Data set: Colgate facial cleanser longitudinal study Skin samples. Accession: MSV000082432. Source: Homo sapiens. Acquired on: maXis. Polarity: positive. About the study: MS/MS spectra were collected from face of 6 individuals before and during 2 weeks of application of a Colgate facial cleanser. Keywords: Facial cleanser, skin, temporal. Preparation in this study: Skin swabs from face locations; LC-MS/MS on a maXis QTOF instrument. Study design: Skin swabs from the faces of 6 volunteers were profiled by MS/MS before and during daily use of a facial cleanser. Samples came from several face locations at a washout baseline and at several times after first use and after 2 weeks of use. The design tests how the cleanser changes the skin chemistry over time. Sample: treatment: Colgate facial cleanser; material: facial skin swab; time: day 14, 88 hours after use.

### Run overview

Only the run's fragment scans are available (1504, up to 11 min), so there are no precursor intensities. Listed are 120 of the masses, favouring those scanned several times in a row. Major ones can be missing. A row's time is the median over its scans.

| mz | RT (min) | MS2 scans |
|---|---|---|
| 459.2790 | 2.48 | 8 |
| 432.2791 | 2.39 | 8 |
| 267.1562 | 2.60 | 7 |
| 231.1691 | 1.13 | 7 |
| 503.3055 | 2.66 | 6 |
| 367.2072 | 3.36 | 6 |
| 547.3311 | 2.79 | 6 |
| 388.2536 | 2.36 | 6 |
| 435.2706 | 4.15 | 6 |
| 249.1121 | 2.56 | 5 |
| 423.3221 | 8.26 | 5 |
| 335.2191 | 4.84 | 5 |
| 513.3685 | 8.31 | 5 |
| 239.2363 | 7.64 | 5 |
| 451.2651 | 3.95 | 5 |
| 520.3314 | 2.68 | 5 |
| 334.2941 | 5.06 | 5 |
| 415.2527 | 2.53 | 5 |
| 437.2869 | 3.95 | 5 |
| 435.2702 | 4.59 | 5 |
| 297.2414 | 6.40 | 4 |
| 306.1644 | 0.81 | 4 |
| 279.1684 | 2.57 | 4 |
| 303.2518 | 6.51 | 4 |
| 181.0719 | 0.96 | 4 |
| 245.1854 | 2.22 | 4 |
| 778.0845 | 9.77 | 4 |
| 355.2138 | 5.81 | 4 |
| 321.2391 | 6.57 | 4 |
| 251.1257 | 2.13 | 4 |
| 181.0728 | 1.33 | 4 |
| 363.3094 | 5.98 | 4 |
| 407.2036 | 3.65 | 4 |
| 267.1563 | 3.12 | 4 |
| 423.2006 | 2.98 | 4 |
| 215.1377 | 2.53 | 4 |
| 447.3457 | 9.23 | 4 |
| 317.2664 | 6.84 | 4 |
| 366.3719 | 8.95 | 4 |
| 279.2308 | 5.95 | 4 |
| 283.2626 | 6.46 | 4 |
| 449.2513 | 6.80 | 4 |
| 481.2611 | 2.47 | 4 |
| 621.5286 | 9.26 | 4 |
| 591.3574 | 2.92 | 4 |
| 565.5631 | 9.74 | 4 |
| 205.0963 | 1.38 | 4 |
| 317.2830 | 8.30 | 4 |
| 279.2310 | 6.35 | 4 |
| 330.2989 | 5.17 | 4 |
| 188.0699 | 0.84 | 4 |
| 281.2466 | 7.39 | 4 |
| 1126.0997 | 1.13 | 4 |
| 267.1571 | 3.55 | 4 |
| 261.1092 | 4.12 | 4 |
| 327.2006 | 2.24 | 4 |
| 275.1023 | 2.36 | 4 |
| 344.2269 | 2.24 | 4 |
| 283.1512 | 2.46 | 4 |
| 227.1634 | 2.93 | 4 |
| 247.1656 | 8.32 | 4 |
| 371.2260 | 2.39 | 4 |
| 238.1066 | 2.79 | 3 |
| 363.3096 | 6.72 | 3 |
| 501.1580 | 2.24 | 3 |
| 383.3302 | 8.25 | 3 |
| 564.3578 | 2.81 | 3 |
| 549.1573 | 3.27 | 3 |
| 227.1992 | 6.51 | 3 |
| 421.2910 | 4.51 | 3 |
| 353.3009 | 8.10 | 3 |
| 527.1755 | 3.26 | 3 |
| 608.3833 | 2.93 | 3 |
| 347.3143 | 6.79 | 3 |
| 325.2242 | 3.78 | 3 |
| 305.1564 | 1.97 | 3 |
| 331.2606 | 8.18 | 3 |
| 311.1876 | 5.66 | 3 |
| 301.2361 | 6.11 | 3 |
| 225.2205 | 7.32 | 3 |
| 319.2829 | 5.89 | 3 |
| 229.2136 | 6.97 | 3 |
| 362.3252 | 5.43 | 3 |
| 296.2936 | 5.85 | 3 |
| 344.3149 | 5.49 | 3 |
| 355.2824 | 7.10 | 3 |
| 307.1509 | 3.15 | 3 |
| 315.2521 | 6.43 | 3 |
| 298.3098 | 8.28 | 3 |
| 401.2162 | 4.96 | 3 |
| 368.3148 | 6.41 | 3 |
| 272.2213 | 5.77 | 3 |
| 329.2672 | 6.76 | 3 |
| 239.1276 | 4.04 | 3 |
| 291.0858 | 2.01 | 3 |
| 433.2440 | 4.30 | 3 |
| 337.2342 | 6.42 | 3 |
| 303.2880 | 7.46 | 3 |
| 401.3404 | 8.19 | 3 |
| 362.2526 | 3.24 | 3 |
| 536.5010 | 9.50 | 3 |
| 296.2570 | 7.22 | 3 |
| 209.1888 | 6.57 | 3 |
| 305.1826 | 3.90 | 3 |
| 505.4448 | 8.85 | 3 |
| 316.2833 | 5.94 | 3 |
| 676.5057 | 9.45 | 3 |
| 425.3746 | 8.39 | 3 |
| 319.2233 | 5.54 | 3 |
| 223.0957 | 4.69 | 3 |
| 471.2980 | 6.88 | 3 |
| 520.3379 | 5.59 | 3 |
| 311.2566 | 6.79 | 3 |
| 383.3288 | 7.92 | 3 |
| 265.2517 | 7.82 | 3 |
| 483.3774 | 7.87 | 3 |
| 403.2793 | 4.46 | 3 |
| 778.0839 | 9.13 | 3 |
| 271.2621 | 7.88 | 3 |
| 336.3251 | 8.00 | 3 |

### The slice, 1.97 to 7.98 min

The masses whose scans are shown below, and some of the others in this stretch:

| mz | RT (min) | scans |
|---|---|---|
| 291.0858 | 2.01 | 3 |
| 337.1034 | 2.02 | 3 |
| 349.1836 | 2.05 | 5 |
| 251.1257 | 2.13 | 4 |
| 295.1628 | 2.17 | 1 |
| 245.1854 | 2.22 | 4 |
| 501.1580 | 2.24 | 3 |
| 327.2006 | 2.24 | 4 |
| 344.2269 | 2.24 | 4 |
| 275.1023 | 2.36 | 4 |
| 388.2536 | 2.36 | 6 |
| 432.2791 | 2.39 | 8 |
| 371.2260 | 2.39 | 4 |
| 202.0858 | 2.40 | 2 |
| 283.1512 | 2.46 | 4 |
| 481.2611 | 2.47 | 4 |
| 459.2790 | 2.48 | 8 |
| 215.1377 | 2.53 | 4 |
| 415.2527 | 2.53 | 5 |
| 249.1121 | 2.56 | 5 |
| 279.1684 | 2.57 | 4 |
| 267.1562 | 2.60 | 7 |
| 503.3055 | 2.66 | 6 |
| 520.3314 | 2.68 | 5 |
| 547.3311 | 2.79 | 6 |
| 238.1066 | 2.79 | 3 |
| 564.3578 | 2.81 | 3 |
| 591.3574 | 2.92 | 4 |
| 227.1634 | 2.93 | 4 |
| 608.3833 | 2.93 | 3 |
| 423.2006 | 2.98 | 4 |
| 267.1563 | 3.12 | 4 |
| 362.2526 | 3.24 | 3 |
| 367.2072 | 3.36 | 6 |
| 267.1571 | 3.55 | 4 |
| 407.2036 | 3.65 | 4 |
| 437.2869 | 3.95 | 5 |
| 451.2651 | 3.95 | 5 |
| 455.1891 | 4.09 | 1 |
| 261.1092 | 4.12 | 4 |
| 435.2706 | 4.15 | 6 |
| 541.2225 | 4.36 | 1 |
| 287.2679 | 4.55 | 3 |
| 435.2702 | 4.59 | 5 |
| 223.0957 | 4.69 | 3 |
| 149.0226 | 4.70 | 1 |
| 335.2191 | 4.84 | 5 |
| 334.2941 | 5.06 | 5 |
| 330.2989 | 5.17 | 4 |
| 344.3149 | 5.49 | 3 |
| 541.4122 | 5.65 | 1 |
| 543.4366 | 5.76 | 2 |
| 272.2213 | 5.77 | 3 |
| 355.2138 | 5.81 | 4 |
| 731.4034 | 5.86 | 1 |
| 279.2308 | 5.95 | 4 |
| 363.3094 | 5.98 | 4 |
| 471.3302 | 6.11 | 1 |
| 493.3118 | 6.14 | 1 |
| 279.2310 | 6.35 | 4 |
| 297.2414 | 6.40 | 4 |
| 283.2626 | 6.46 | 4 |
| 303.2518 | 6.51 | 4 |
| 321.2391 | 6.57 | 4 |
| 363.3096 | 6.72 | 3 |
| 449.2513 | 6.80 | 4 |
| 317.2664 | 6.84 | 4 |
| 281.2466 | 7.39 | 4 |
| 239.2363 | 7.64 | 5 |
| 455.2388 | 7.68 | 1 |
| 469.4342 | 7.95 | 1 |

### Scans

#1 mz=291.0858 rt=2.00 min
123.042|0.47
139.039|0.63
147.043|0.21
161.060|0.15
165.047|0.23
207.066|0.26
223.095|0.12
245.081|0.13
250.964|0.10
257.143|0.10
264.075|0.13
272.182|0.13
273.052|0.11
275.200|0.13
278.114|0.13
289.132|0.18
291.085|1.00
[M+H]+ of C15H14O6; a weak lead is epicatechin, Oc1cc(O)c2c(c1)OC(c1ccc(O)c(O)c1)C(O)C2 or something close to it.

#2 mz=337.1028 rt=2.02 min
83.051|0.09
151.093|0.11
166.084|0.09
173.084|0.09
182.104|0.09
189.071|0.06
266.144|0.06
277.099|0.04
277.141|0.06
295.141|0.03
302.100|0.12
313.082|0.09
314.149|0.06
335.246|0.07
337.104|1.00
Best ion formula, uncertain: C18H18NaO5+. Another ion of the same compound would help confirm this.

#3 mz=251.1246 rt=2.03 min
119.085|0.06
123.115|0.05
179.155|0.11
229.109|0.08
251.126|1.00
Best ion formula, uncertain: C12H20NaO4+.

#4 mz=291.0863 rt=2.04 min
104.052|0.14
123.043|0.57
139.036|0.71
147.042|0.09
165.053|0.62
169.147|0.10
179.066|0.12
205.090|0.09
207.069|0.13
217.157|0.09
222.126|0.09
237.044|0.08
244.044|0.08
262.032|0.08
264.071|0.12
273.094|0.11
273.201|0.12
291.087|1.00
Ion formula C15H15O6+; adduct and structure open. A better scan would help confirm this.

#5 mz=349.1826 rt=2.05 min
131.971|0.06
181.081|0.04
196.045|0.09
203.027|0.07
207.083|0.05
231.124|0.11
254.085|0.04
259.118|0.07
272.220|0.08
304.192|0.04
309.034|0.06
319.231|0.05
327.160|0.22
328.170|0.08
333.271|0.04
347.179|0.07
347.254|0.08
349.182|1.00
Best ion formula, uncertain: C18H23F2N4O+. A better scan would help confirm this.

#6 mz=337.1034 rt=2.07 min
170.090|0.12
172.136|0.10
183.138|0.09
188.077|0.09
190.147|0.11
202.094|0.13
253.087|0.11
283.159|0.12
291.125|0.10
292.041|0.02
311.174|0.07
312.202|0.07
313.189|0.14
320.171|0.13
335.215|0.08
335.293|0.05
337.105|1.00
Ion formula C18H18NaO5+; adduct and structure open. Another ion of the same compound would help confirm this.

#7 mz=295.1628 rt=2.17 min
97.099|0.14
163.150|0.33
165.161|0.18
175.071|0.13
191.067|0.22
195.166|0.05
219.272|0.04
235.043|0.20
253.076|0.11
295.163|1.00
Best ion formula, uncertain: C15H23N2O4+. A better scan would help confirm this.

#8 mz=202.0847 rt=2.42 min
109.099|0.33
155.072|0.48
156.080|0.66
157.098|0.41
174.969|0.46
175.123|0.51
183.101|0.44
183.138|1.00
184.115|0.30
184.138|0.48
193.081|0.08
Mass differences fit CH2O2 to 156.080. By mass alone: 156.080 C11H10N+.

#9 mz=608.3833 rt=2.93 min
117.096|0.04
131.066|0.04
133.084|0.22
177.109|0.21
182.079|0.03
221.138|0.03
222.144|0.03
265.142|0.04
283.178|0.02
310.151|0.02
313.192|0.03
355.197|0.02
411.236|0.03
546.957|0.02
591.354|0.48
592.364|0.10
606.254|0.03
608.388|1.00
C26H54O14, seen as [M+NH4]+; assigned to HO-PEG13-OH, OCCOCCOCCOCCOCCOCCOCCOCCOCCOCCOCCOCCOCCO. Confidence 1.00. Class: Organooxygen compounds.
Peaks: 133.084 C6H13O3+ from *CCOCCOCCO | 182.079 C9H12NO3+ | 221.138 C10H21O5+ from *CCOCCOCCOCCOCCO | 265.142 C15H21O4+ | 313.192 C24H25+ | 591.354 C26H55O14+ loss of NH3 | 608.388 precursor
Possible structures for C26H54O14 [M+NH4]+ (probability): HO-PEG13-OH, OCCOCCOCCOCCOCCOCCOCCOCCOCCOCCOCCOCCOCCO, p=1.00 | none of these, p=0.00

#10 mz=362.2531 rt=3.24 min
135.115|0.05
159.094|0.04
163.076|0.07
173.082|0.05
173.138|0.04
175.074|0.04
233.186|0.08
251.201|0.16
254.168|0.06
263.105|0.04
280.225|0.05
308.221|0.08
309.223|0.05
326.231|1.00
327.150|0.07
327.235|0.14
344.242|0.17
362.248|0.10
Likely formula C18H35NO6 ([M+H]+, ion C18H36NO6+). Confidence 0.92. Class: Carboxylic acids and derivatives.
Peaks: 135.115 C10H15+ | 163.076 C10H11O2+ | 175.074 C11H11O2+ | 251.201 C16H27O2+ | 280.225 C17H30NO2+ | 308.221 C18H30NO3+ loss of 3 H2O | 326.231 C18H32NO4+ loss of 2 H2O | 344.242 C18H34NO5+ loss of H2O
Possible structures for C18H35NO6 [M+H]+ (probability): O=C(O)CNC(=O)CCCCCCCC(O)C(O)CCCCCCO (in silico), p=0.17 | none of these, p=0.83

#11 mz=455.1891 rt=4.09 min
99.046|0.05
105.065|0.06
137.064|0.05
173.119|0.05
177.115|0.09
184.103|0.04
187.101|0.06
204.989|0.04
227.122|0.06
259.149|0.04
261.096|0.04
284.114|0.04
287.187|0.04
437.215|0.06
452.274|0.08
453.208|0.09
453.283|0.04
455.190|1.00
By mass alone: 105.065 C3H9N2O2+.

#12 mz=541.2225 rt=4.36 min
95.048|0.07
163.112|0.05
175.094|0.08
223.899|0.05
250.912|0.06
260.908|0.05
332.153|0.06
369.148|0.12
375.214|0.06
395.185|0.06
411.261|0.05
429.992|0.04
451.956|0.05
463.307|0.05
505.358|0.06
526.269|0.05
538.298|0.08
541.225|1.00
By mass alone: 163.112 C11H15O+.

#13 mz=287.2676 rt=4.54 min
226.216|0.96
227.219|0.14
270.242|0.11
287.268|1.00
Likely formula C16H34N2O2 ([M+H]+, ion C16H35N2O2+). Confidence 0.99.
Peaks: 226.216 C14H28NO+ loss of C2H7NO | 270.242 C16H32NO2+ loss of NH3 | 287.268 precursor
Possible structures for C16H34N2O2 [M+H]+ (probability): N-[2-(2-hydroxyethylamino)ethyl]dodecanamide, CCCCCCCCCCCC(=O)NCCNCCO, p=0.47 | N-(2-aminoethyl)-N-(2-hydroxyethyl)dodecanamide, CCCCCCCCCCCC(=O)N(CCN)CCO, p=0.05 | none of these, p=0.48

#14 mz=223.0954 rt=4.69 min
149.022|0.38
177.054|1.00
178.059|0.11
[M+H]+, C12H14O4, CCOC(=O)c1ccccc1C(=O)OCC, Diethyl phthalate [level 2]. (Benzenoids / Benzene and substituted derivatives).
Peaks: 149.022 C8H5O3+ loss of C4H10O | 177.054 C10H9O3+ loss of C2H6O

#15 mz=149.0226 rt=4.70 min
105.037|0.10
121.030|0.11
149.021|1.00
Best ion formula, uncertain: C8H5O3+. A better scan would help confirm this.

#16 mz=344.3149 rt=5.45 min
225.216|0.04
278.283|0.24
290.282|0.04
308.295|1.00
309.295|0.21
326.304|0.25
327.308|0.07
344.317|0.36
Ion formula C20H42NO3+; adduct and structure open. Confidence 1.00.
Peaks: 278.283 C19H36N+ | 290.282 C20H36N+ loss of 3 H2O | 308.295 C20H38NO+ loss of 2 H2O | 326.304 C20H40NO2+ loss of H2O | 344.317 precursor

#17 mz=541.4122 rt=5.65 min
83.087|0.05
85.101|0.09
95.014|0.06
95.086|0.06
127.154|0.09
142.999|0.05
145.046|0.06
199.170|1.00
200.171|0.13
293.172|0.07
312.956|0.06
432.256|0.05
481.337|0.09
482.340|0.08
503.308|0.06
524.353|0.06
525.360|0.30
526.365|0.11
By mass alone: 95.086 C7H11+, 95.014 C5H3O2+, 85.101 C6H13+.

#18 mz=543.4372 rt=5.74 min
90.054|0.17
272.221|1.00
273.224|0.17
Ion formula C30H59N2O6+; adduct and structure open. Confidence 0.99. Class: Carboxylic acids and derivatives.
Peaks: 90.054 C3H8NO2+ | 272.221 C15H30NO3+

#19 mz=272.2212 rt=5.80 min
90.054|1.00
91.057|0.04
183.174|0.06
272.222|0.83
Ion formula C15H30NO3+; adduct and structure open. Confidence 1.00. Class: Carboxylic acids and derivatives.
Peaks: 90.054 C3H8NO2+ | 183.174 C12H23O+ loss of C3H7NO2 | 272.222 precursor

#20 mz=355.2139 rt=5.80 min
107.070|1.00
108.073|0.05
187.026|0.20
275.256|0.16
Likely 2-(2-dodecoxyethoxy)ethyl hydrogen sulfate, CCCCCCCCCCCCOCCOCCOS(=O)(=O)O or a close isomer (C16H34O6S, [M+H]+). Confidence 0.76. Class: Organic sulfuric acids and derivatives.
Peaks: 107.070 C4H11O3+ | 187.026 C4H11O6S+ | 275.256 C16H35O3+ loss of SO3

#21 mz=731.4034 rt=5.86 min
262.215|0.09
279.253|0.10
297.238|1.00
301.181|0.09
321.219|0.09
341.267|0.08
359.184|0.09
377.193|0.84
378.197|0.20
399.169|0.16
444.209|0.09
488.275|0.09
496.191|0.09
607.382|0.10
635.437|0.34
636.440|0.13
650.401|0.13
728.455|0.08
Elutes with scan 20, and together they fit one molecule, C16H34O6S, as [M+H]+ there and [2M+Na]+ here. So this ion is probably C32H68NaO12S2+.
Peaks: 297.238 C16H34NaO3+ | 635.437 C31H64NaO11+ loss of CH4OS2

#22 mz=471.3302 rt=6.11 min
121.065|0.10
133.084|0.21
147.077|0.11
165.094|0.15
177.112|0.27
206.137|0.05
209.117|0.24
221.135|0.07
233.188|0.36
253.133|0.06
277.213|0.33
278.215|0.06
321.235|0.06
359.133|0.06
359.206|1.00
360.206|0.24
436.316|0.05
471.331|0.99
[M+H]+ of C26H46O7; best candidate, uncertain: CC(C)(C)CC(C)(C)c1ccc(OCCOCCOCCOCCOCCOCCO)cc1. Confidence 0.57. Class: Benzene and substituted derivatives.
Peaks: 121.065 C8H9O+ | 209.117 C12H17O3+ | 233.188 C16H25O+ | 277.213 C18H29O2+ | 359.206 C18H31O7+ | 471.331 precursor
Possible structures for C26H46O7 [M+H]+ (probability): CC(C)(C)CC(C)(C)c1ccc(OCCOCCOCCOCCOCCOCCO)cc1, p=0.57 | none of these, p=0.43

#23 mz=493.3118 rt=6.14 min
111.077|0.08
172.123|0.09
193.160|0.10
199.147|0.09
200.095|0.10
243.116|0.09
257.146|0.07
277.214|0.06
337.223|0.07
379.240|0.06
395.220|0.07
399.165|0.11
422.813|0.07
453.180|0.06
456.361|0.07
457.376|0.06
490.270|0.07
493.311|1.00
Elutes with scan 22, and together they fit one molecule, C26H46O7, as [M+H]+ there and [M+Na]+ here. So this ion is probably C26H46NaO7+.

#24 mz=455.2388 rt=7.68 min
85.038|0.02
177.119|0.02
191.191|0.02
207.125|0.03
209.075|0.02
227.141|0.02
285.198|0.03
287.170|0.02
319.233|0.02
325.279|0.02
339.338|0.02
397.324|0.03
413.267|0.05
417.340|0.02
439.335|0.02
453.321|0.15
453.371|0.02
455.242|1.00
By mass alone: 85.038 C3H5N2O+.

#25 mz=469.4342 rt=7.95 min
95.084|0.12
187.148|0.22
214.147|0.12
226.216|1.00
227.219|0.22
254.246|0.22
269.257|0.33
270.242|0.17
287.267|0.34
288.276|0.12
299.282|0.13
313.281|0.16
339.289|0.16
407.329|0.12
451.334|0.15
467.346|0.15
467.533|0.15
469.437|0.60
Best ion formula, uncertain: C28H57N2O3+. Confidence 0.58.
Peaks: 95.084 C7H11+ | 187.148 C14H19+ | 226.216 C14H28NO+ | 254.246 C16H32NO+ | 269.257 C16H33N2O+ | 270.242 C16H32NO2+ | 287.267 C16H35N2O2+ | 339.289 C21H39O3+ | 469.437 precursor

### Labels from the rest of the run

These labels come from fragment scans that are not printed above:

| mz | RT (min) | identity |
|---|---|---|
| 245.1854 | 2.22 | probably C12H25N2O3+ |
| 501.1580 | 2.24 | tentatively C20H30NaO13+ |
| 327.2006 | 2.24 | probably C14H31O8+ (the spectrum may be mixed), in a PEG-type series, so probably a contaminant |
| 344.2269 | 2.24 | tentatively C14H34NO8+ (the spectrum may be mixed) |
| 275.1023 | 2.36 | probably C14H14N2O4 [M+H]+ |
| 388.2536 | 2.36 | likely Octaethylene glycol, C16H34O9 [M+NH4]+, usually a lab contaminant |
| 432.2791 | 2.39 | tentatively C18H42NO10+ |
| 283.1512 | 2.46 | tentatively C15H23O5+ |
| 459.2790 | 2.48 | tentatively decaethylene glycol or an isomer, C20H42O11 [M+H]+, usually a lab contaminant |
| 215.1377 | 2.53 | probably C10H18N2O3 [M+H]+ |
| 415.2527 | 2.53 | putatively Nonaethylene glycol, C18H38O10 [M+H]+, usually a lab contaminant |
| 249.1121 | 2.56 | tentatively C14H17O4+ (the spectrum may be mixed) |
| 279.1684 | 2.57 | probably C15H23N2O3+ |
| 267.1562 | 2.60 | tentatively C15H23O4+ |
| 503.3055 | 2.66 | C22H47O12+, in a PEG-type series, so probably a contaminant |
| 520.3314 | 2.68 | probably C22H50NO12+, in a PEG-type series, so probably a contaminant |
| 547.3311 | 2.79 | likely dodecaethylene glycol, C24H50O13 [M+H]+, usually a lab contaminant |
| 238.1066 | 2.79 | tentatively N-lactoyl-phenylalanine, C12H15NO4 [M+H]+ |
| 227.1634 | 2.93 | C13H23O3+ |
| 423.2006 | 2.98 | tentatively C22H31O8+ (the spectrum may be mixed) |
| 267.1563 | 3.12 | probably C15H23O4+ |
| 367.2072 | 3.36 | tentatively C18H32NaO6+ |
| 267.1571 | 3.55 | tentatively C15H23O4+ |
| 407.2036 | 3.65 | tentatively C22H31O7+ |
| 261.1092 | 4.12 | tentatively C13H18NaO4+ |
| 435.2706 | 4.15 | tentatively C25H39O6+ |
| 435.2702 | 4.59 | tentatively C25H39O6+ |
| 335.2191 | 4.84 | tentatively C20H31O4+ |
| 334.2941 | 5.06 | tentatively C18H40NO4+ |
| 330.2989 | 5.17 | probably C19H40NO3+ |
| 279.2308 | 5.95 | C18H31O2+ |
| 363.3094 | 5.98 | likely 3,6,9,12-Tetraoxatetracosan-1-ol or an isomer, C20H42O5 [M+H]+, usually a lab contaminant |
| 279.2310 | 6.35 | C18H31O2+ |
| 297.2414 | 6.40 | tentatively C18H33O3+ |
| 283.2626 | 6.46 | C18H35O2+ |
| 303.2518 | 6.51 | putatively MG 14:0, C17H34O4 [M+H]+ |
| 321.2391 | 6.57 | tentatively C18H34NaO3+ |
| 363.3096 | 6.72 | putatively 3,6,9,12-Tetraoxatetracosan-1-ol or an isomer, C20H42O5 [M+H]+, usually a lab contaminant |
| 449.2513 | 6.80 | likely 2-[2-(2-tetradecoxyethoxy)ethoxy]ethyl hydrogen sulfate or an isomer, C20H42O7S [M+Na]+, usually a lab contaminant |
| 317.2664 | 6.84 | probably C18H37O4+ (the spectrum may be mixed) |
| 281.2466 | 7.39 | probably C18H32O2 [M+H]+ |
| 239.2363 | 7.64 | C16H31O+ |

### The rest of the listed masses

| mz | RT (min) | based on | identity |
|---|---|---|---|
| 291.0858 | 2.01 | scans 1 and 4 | tentatively epicatechin or an isomer, C15H14O6 [M+H]+ |
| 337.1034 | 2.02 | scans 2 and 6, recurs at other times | tentatively C18H18NaO5+ (perhaps background, or a peak's tail) |
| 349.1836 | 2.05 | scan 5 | tentatively C18H23F2N4O+ |
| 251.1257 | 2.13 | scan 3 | tentatively C12H20NaO4+ |
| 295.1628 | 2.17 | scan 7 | tentatively C15H23N2O4+ |
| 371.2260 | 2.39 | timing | probably [M+H]+ of the molecule that gives 388.2536 (likely Octaethylene glycol), usually a lab contaminant |
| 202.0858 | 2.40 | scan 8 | unknown |
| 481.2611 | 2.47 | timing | probably [M+Na]+ of the molecule that gives 459.2790 (tentatively decaethylene glycol or an isomer), usually a lab contaminant |
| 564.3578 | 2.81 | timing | probably [M+NH4]+ of the molecule that gives 547.3311 (likely dodecaethylene glycol), usually a lab contaminant |
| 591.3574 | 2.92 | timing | probably [M+H]+ of the molecule that gives 608.3833 (HO-PEG13-OH), usually a lab contaminant |
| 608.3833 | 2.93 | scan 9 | HO-PEG13-OH, C26H54O14 [M+NH4]+, usually a lab contaminant |
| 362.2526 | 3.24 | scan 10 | probably C18H35NO6 [M+H]+ |
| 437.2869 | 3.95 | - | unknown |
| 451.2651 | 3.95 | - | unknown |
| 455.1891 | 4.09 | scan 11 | unknown |
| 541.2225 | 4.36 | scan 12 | unknown |
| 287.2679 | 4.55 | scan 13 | probably C16H34N2O2 [M+H]+ |
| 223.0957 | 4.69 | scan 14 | putatively Diethyl phthalate, C12H14O4 [M+H]+, usually a lab contaminant |
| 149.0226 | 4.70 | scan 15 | tentatively C8H5O3+ |
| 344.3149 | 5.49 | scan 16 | C20H42NO3+ |
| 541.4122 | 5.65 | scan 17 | unknown |
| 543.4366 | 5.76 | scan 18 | C30H59N2O6+ |
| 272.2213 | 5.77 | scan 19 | C15H30NO3+ |
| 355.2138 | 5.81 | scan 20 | likely 2-(2-dodecoxyethoxy)ethyl hydrogen sulfate or an isomer, C16H34O6S [M+H]+, usually a lab contaminant |
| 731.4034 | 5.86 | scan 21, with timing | probably [2M+Na]+ of the molecule that gives 355.2138 (likely 2-(2-dodecoxyethoxy)ethyl hydrogen sulfate or an isomer), usually a lab contaminant |
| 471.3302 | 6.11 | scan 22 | tentatively CC(C)(C)CC(C)(C)c1ccc(OCCOCCOCCOCCOCCOCCO)cc1, C26H46O7 [M+H]+, usually a lab contaminant |
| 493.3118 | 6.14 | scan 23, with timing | probably [M+Na]+ of the molecule that gives 471.3302 (C26H46O7), usually a lab contaminant |
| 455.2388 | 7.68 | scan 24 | unknown |
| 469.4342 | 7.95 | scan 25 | tentatively C28H57N2O3+ |

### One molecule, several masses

- At 2.36 min, 2 masses probably come from one molecule, likely Octaethylene glycol (C16H34O9), usually a lab contaminant: 388.2536 [M+NH4]+ and 371.2260 [M+H]+.
- At 2.48 min, 2 masses probably come from one molecule, tentatively decaethylene glycol or an isomer (C20H42O11), usually a lab contaminant: 459.2790 [M+H]+ and 481.2611 [M+Na]+.
- At 2.79 min, 2 masses probably come from one molecule, likely dodecaethylene glycol (C24H50O13), usually a lab contaminant: 547.3311 [M+H]+ and 564.3578 [M+NH4]+.
- At 2.93 min, 2 masses probably come from one molecule, HO-PEG13-OH (C26H54O14), usually a lab contaminant: 608.3833 [M+NH4]+ and 591.3574 [M+H]+.
- At 5.81 min, 2 masses probably come from one molecule, likely 2-(2-dodecoxyethoxy)ethyl hydrogen sulfate or an isomer (C16H34O6S), usually a lab contaminant: 355.2138 [M+H]+ and 731.4034 [2M+Na]+.
- At 6.11 min, 2 masses probably come from one molecule, tentatively CC(C)(C)CC(C)(C)c1ccc(OCCOCCOCCOCCOCCOCCO)cc1 (C26H46O7), usually a lab contaminant: 471.3302 [M+H]+ and 493.3118 [M+Na]+.